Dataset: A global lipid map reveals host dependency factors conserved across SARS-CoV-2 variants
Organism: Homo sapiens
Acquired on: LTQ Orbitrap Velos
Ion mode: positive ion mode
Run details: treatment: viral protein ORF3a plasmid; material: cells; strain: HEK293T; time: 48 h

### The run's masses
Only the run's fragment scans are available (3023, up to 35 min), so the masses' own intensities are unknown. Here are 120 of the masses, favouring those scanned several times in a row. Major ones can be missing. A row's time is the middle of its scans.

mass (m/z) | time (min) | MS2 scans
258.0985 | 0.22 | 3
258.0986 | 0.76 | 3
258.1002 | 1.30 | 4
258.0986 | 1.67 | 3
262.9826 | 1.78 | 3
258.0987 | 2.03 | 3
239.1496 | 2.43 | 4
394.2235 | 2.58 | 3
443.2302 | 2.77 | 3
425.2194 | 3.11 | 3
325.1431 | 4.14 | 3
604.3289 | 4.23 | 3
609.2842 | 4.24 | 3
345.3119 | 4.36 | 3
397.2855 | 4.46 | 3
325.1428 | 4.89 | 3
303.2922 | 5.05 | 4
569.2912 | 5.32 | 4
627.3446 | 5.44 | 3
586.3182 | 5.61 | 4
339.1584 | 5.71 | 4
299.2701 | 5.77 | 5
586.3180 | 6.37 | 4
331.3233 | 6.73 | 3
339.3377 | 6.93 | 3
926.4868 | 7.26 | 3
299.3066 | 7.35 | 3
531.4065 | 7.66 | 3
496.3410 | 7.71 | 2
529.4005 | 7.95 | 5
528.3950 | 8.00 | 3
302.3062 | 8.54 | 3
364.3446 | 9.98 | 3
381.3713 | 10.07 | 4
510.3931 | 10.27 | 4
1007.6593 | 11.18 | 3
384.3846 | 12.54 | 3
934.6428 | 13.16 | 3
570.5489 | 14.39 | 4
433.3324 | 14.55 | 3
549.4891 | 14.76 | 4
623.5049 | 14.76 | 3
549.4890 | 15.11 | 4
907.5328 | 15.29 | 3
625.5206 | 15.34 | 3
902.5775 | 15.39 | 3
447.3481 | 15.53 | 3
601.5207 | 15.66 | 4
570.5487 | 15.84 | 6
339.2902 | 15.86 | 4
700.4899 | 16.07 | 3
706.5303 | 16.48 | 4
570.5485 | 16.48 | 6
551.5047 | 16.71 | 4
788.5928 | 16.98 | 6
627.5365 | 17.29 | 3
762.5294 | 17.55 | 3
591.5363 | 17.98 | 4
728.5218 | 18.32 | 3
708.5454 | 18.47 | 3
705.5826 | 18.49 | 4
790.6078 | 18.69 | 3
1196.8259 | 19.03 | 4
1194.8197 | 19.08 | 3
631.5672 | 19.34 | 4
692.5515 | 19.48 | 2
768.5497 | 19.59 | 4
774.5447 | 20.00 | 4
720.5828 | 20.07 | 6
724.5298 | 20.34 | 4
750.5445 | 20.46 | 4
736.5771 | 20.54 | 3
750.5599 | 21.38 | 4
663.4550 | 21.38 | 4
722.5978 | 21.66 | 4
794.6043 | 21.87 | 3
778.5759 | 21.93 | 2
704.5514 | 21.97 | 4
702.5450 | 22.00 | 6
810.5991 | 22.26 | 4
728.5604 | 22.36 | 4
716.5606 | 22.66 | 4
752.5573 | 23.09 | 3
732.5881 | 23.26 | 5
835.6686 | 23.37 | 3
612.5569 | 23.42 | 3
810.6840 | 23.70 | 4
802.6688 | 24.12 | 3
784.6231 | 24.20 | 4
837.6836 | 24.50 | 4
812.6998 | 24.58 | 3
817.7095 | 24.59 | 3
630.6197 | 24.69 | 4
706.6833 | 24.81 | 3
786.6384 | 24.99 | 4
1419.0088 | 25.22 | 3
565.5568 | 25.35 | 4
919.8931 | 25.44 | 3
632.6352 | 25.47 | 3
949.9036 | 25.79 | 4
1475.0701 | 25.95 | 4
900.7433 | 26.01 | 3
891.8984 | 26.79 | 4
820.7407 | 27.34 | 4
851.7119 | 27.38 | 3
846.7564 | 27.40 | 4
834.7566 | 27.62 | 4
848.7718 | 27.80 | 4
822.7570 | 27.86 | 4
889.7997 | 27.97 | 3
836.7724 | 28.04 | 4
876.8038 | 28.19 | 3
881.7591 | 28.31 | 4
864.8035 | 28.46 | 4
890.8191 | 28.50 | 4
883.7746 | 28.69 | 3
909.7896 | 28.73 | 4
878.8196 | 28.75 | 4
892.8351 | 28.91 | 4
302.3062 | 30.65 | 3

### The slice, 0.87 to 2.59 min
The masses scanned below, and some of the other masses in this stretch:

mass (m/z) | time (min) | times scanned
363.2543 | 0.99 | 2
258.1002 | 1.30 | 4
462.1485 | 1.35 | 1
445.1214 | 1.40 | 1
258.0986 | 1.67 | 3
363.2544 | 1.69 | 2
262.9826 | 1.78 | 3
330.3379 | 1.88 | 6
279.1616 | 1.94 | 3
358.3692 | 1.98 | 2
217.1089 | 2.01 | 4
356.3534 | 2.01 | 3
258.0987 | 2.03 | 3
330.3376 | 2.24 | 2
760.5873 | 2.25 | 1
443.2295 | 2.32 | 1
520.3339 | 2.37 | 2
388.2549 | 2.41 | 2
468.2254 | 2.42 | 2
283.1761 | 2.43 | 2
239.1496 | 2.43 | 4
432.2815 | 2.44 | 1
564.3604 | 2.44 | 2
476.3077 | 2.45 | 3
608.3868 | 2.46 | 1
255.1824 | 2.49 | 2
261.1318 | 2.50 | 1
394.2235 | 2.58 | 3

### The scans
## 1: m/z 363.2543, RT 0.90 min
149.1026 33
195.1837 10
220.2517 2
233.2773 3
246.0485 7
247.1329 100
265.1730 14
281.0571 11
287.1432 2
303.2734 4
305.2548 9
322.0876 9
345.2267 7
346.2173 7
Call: Composition C22H35O4+; not identified further. Confidence 0.92.
Peak assignments: 247.1329 = C15H19O3+

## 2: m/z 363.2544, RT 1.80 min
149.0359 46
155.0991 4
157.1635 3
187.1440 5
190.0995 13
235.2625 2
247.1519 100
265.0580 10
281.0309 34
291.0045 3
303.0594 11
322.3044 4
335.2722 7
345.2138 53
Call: Best ion formula, uncertain: C22H35O4+. A better scan would help confirm this. Some main peaks are unassigned, so the spectrum may be mixed.

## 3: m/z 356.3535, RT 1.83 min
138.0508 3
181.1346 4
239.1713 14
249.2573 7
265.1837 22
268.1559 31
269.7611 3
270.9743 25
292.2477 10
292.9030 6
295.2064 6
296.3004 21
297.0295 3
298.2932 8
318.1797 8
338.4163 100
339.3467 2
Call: Best ion formula, uncertain: C22H46NO2+. Some main peaks are unassigned, so the spectrum may be mixed.

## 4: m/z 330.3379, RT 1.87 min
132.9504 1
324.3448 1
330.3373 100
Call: Best ion formula, uncertain: C20H44NO2+. A better scan would help confirm this.

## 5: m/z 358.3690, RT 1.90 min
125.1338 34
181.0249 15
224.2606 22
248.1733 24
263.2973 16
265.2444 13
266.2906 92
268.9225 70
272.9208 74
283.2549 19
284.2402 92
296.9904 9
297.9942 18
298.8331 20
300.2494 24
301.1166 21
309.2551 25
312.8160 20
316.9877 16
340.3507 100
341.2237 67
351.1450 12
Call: Best ion formula, uncertain: C22H48NO2+. Some main peaks are unassigned, so the spectrum may be mixed.

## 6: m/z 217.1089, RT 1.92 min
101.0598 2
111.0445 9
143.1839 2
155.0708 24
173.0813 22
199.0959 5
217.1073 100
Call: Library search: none. No formula scored well. Small ions: 173.0813 C8H13O4+, 155.0708 C8H11O3+, 111.0445 C6H7O2+, 101.0598 C5H9O2+.

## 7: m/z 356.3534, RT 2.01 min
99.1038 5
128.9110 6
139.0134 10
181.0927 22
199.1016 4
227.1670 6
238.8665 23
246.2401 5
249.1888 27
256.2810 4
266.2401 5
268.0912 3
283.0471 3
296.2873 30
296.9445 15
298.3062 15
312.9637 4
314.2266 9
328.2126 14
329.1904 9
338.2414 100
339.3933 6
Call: Best ion formula, uncertain: C22H46NO2+. Some main peaks are unassigned, so the spectrum may be mixed.

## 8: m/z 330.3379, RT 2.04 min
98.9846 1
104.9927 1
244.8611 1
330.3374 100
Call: Best ion formula, uncertain: C20H44NO2+.

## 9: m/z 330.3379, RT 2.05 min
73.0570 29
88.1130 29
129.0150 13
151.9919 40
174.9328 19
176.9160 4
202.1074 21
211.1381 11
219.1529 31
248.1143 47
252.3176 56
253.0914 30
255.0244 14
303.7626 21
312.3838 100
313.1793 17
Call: Best ion formula, uncertain: C20H44NO2+. A better scan would help confirm this. Some main peaks are unassigned, so the spectrum may be mixed.

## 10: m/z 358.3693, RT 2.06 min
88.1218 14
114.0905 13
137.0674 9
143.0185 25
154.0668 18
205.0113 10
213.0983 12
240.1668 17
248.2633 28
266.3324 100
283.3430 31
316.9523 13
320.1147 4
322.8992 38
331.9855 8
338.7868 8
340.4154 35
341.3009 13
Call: Best ion formula, uncertain: C22H48NO2+. A better scan would help confirm this. Some main peaks are unassigned, so the spectrum may be mixed.

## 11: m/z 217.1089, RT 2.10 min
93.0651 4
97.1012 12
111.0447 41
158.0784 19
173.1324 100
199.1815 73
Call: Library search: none. No formula scored well. Small ions: 111.0447 C6H7O2+, 97.1012 C7H13+.

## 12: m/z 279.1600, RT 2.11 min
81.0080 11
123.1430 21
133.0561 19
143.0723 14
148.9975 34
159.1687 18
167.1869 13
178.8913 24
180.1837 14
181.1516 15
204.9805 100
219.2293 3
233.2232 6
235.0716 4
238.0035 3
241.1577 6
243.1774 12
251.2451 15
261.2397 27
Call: Best ion formula, uncertain: C16H23O4+. A better scan would help confirm this. Some main peaks are unassigned, so the spectrum may be mixed.

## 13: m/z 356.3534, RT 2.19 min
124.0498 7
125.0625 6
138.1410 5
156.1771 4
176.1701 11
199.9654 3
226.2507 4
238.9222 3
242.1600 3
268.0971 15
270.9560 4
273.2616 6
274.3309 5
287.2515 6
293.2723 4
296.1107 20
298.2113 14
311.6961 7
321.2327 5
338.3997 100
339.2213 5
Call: Best ion formula, uncertain: C22H46NO2+. Some main peaks are unassigned, so the spectrum may be mixed.

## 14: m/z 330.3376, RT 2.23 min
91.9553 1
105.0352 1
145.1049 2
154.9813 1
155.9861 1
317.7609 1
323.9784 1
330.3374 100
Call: Best ion formula, uncertain: C20H44NO2+.

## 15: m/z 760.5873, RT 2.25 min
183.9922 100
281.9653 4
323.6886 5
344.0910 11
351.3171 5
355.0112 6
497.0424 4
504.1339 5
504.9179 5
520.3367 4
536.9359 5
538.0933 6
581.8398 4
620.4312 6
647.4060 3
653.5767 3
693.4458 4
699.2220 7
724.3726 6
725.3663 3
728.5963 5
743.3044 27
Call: Best ion formula, uncertain: C42H83NO8P+. Confidence 0.90.
Peak assignments: 183.9922 = C7H5O4P+•; 620.4312 = C32H63NO8P+

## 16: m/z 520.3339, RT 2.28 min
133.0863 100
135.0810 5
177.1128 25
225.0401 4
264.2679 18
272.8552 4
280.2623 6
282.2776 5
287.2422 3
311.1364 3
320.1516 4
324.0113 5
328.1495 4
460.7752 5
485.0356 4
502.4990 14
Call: Likely undecaethylene glycol, OCCOCCOCCOCCOCCOCCOCCOCCOCCOCCOCCO (C22H46O12, [M+NH4]+). A better scan would help confirm this. Confidence 0.72.
Peak assignments: 133.0863 = C6H13O3+; 135.0810 = C9H11O+; 177.1128 = C8H17O4+; 225.0401 = C10H9O6+
Structure candidates for C22H46O12 [M+NH4]+, most likely first: undecaethylene glycol, OCCOCCOCCOCCOCCOCCOCCOCCOCCOCCOCCO: 0.72; CCOC(O)COCCOCCOCCOCCOCCOCCOCCOCCOCCO: 0.06; not listed: 0.22

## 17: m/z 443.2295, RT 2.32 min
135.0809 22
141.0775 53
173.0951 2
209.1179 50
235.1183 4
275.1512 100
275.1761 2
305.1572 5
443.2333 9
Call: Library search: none. Tentative formulas, best first: C23H31N4O5+ 0.46. Small ions: 141.0775 C5H9N4O+, 135.0809 C9H11O+.

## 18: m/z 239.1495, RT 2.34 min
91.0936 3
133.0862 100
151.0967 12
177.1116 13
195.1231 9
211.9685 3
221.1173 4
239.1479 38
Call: C10H22O6, seen as [M+H]+; assigned to pentaethylene glycol, OCCOCCOCCOCCOCCO. Confidence 0.93.
Peak assignments: 133.0862 = C6H13O3+; 151.0967 = C6H15O4+ loss of C4H8O2; 195.1231 = C8H19O5+ loss of C2H4O; 239.1479 = precursor
Structure candidates for C10H22O6 [M+H]+, most likely first: pentaethylene glycol, OCCOCCOCCOCCOCCO: 0.93; not listed: 0.07

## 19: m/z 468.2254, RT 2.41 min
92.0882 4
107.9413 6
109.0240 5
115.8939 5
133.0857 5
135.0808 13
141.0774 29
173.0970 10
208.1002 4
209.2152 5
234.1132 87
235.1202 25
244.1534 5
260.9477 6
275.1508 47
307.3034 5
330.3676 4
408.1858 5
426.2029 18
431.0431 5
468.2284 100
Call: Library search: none. Tentative formulas, best first: C24H30N5O5+ 0.28. Small ions: 141.0774 C5H9N4O+, 135.0808 C9H11O+.

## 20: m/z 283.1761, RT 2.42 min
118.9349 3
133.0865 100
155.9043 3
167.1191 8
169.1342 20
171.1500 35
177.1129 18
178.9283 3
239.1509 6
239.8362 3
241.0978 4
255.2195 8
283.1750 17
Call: Likely Hexaethylene glycol, OCCOCCOCCOCCOCCOCCO (C12H26O7, [M+H]+). Confidence 0.87. Likely class: Organooxygen compounds.
Peak assignments: 133.0865 = C6H13O3+; 177.1129 = C8H17O4+; 283.1750 = precursor
Structure candidates for C12H26O7 [M+H]+, most likely first: Hexaethylene glycol, OCCOCCOCCOCCOCCOCCO: 0.87; not listed: 0.13

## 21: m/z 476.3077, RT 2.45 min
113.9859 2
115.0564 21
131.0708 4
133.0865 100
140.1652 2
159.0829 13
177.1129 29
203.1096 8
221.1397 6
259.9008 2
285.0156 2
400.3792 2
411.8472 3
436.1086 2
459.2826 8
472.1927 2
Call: C20H42O11, seen as [M+NH4]+; assigned to decaethylene glycol, OCCOCCOCCOCCOCCOCCOCCOCCOCCOCCO. Confidence 0.91.
Peak assignments: 131.0708 = C6H11O3+; 133.0865 = C6H13O3+; 177.1129 = C8H17O4+; 221.1397 = C10H21O5+; 459.2826 = C20H43O11+ loss of NH3
Structure candidates for C20H42O11 [M+NH4]+, most likely first: decaethylene glycol, OCCOCCOCCOCCOCCOCCOCCOCCOCCOCCO: 0.91; not listed: 0.09

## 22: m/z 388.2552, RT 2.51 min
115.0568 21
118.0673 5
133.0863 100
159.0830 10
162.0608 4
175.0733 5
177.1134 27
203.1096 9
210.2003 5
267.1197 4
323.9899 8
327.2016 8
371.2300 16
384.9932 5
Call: Likely Octaethylene glycol, OCCOCCOCCOCCOCCOCCOCCOCCO (C16H34O9, [M+NH4]+). A better scan would help confirm this. Confidence 0.72.
Peak assignments: 133.0863 = C6H13O3+; 177.1134 = C8H17O4+; 327.2016 = C14H31O8+ loss of C2H7NO
Structure candidates for C16H34O9 [M+NH4]+, most likely first: Octaethylene glycol, OCCOCCOCCOCCOCCOCCOCCOCCO: 0.72; not listed: 0.28

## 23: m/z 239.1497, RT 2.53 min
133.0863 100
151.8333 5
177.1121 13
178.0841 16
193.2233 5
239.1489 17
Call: Tentatively pentaethylene glycol, OCCOCCOCCOCCOCCO (C10H22O6, [M+H]+). Confidence 0.51.
Peak assignments: 133.0863 = C6H13O3+; 177.1121 = C8H17O4+ loss of C2H6O2; 239.1489 = precursor
Structure candidates for C10H22O6 [M+H]+, most likely first: pentaethylene glycol, OCCOCCOCCOCCOCCO: 0.51; not listed: 0.49

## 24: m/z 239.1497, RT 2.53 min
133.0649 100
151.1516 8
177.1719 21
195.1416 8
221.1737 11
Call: Composition C10H23O6+; not identified further. A better scan would help confirm this. Some main peaks are unassigned, so the spectrum may be mixed.

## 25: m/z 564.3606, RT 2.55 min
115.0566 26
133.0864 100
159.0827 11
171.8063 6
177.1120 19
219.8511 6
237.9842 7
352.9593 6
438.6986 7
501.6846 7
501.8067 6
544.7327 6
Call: Likely dodecaethylene glycol, OCCOCCOCCOCCOCCOCCOCCOCCOCCOCCOCCOCCO (C24H50O13, [M+NH4]+). Confidence 0.72.
Peak assignments: 133.0864 = C6H13O3+; 177.1120 = C8H17O4+
Structure candidates for C24H50O13 [M+NH4]+, most likely first: dodecaethylene glycol, OCCOCCOCCOCCOCCOCCOCCOCCOCCOCCOCCOCCO: 0.72; not listed: 0.28

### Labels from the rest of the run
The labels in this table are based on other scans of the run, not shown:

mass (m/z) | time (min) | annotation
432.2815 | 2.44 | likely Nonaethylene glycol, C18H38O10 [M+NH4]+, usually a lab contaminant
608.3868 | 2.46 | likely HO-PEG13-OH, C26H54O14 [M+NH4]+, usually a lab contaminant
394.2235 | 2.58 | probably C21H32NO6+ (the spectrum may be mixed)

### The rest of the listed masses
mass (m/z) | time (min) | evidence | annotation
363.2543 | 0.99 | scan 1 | C22H35O4+
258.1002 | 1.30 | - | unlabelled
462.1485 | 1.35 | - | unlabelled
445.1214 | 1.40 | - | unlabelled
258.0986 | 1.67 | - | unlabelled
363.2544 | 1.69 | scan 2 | tentatively C22H35O4+ (the spectrum may be mixed)
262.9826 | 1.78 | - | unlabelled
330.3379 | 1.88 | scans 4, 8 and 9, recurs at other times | tentatively C20H44NO2+ (perhaps background, or a peak's tail)
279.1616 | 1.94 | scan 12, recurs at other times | tentatively C16H23O4+ (the spectrum may be mixed) (perhaps background, or a peak's tail)
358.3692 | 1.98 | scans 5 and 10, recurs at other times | tentatively C22H48NO2+ (the spectrum may be mixed) (perhaps background, or a peak's tail)
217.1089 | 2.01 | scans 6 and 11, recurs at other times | unlabelled (perhaps background, or a peak's tail)
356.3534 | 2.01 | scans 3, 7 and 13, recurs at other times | tentatively C22H46NO2+ (the spectrum may be mixed) (perhaps background, or a peak's tail)
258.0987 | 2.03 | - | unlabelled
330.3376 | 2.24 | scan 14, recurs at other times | tentatively C20H44NO2+ (perhaps background, or a peak's tail)
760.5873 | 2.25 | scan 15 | tentatively C42H83NO8P+
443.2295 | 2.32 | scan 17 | unlabelled
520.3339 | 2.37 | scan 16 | likely undecaethylene glycol, C22H46O12 [M+NH4]+, usually a lab contaminant
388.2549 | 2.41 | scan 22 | likely Octaethylene glycol, C16H34O9 [M+NH4]+, usually a lab contaminant
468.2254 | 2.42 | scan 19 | unlabelled
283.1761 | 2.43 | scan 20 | likely Hexaethylene glycol, C12H26O7 [M+H]+, usually a lab contaminant
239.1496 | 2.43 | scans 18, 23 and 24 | pentaethylene glycol, C10H22O6 [M+H]+, usually a lab contaminant
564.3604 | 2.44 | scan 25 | likely dodecaethylene glycol, C24H50O13 [M+NH4]+, usually a lab contaminant
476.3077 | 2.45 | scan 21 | decaethylene glycol, C20H42O11 [M+NH4]+, usually a lab contaminant
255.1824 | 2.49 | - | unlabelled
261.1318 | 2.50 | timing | probably [M+Na]+ of the molecule that gives 239.1496 (pentaethylene glycol), usually a lab contaminant

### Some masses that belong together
- At 2.43 min, 2 masses probably come from one molecule, pentaethylene glycol (C10H22O6), usually a lab contaminant: 239.1496 [M+H]+ and 261.1318 [M+Na]+.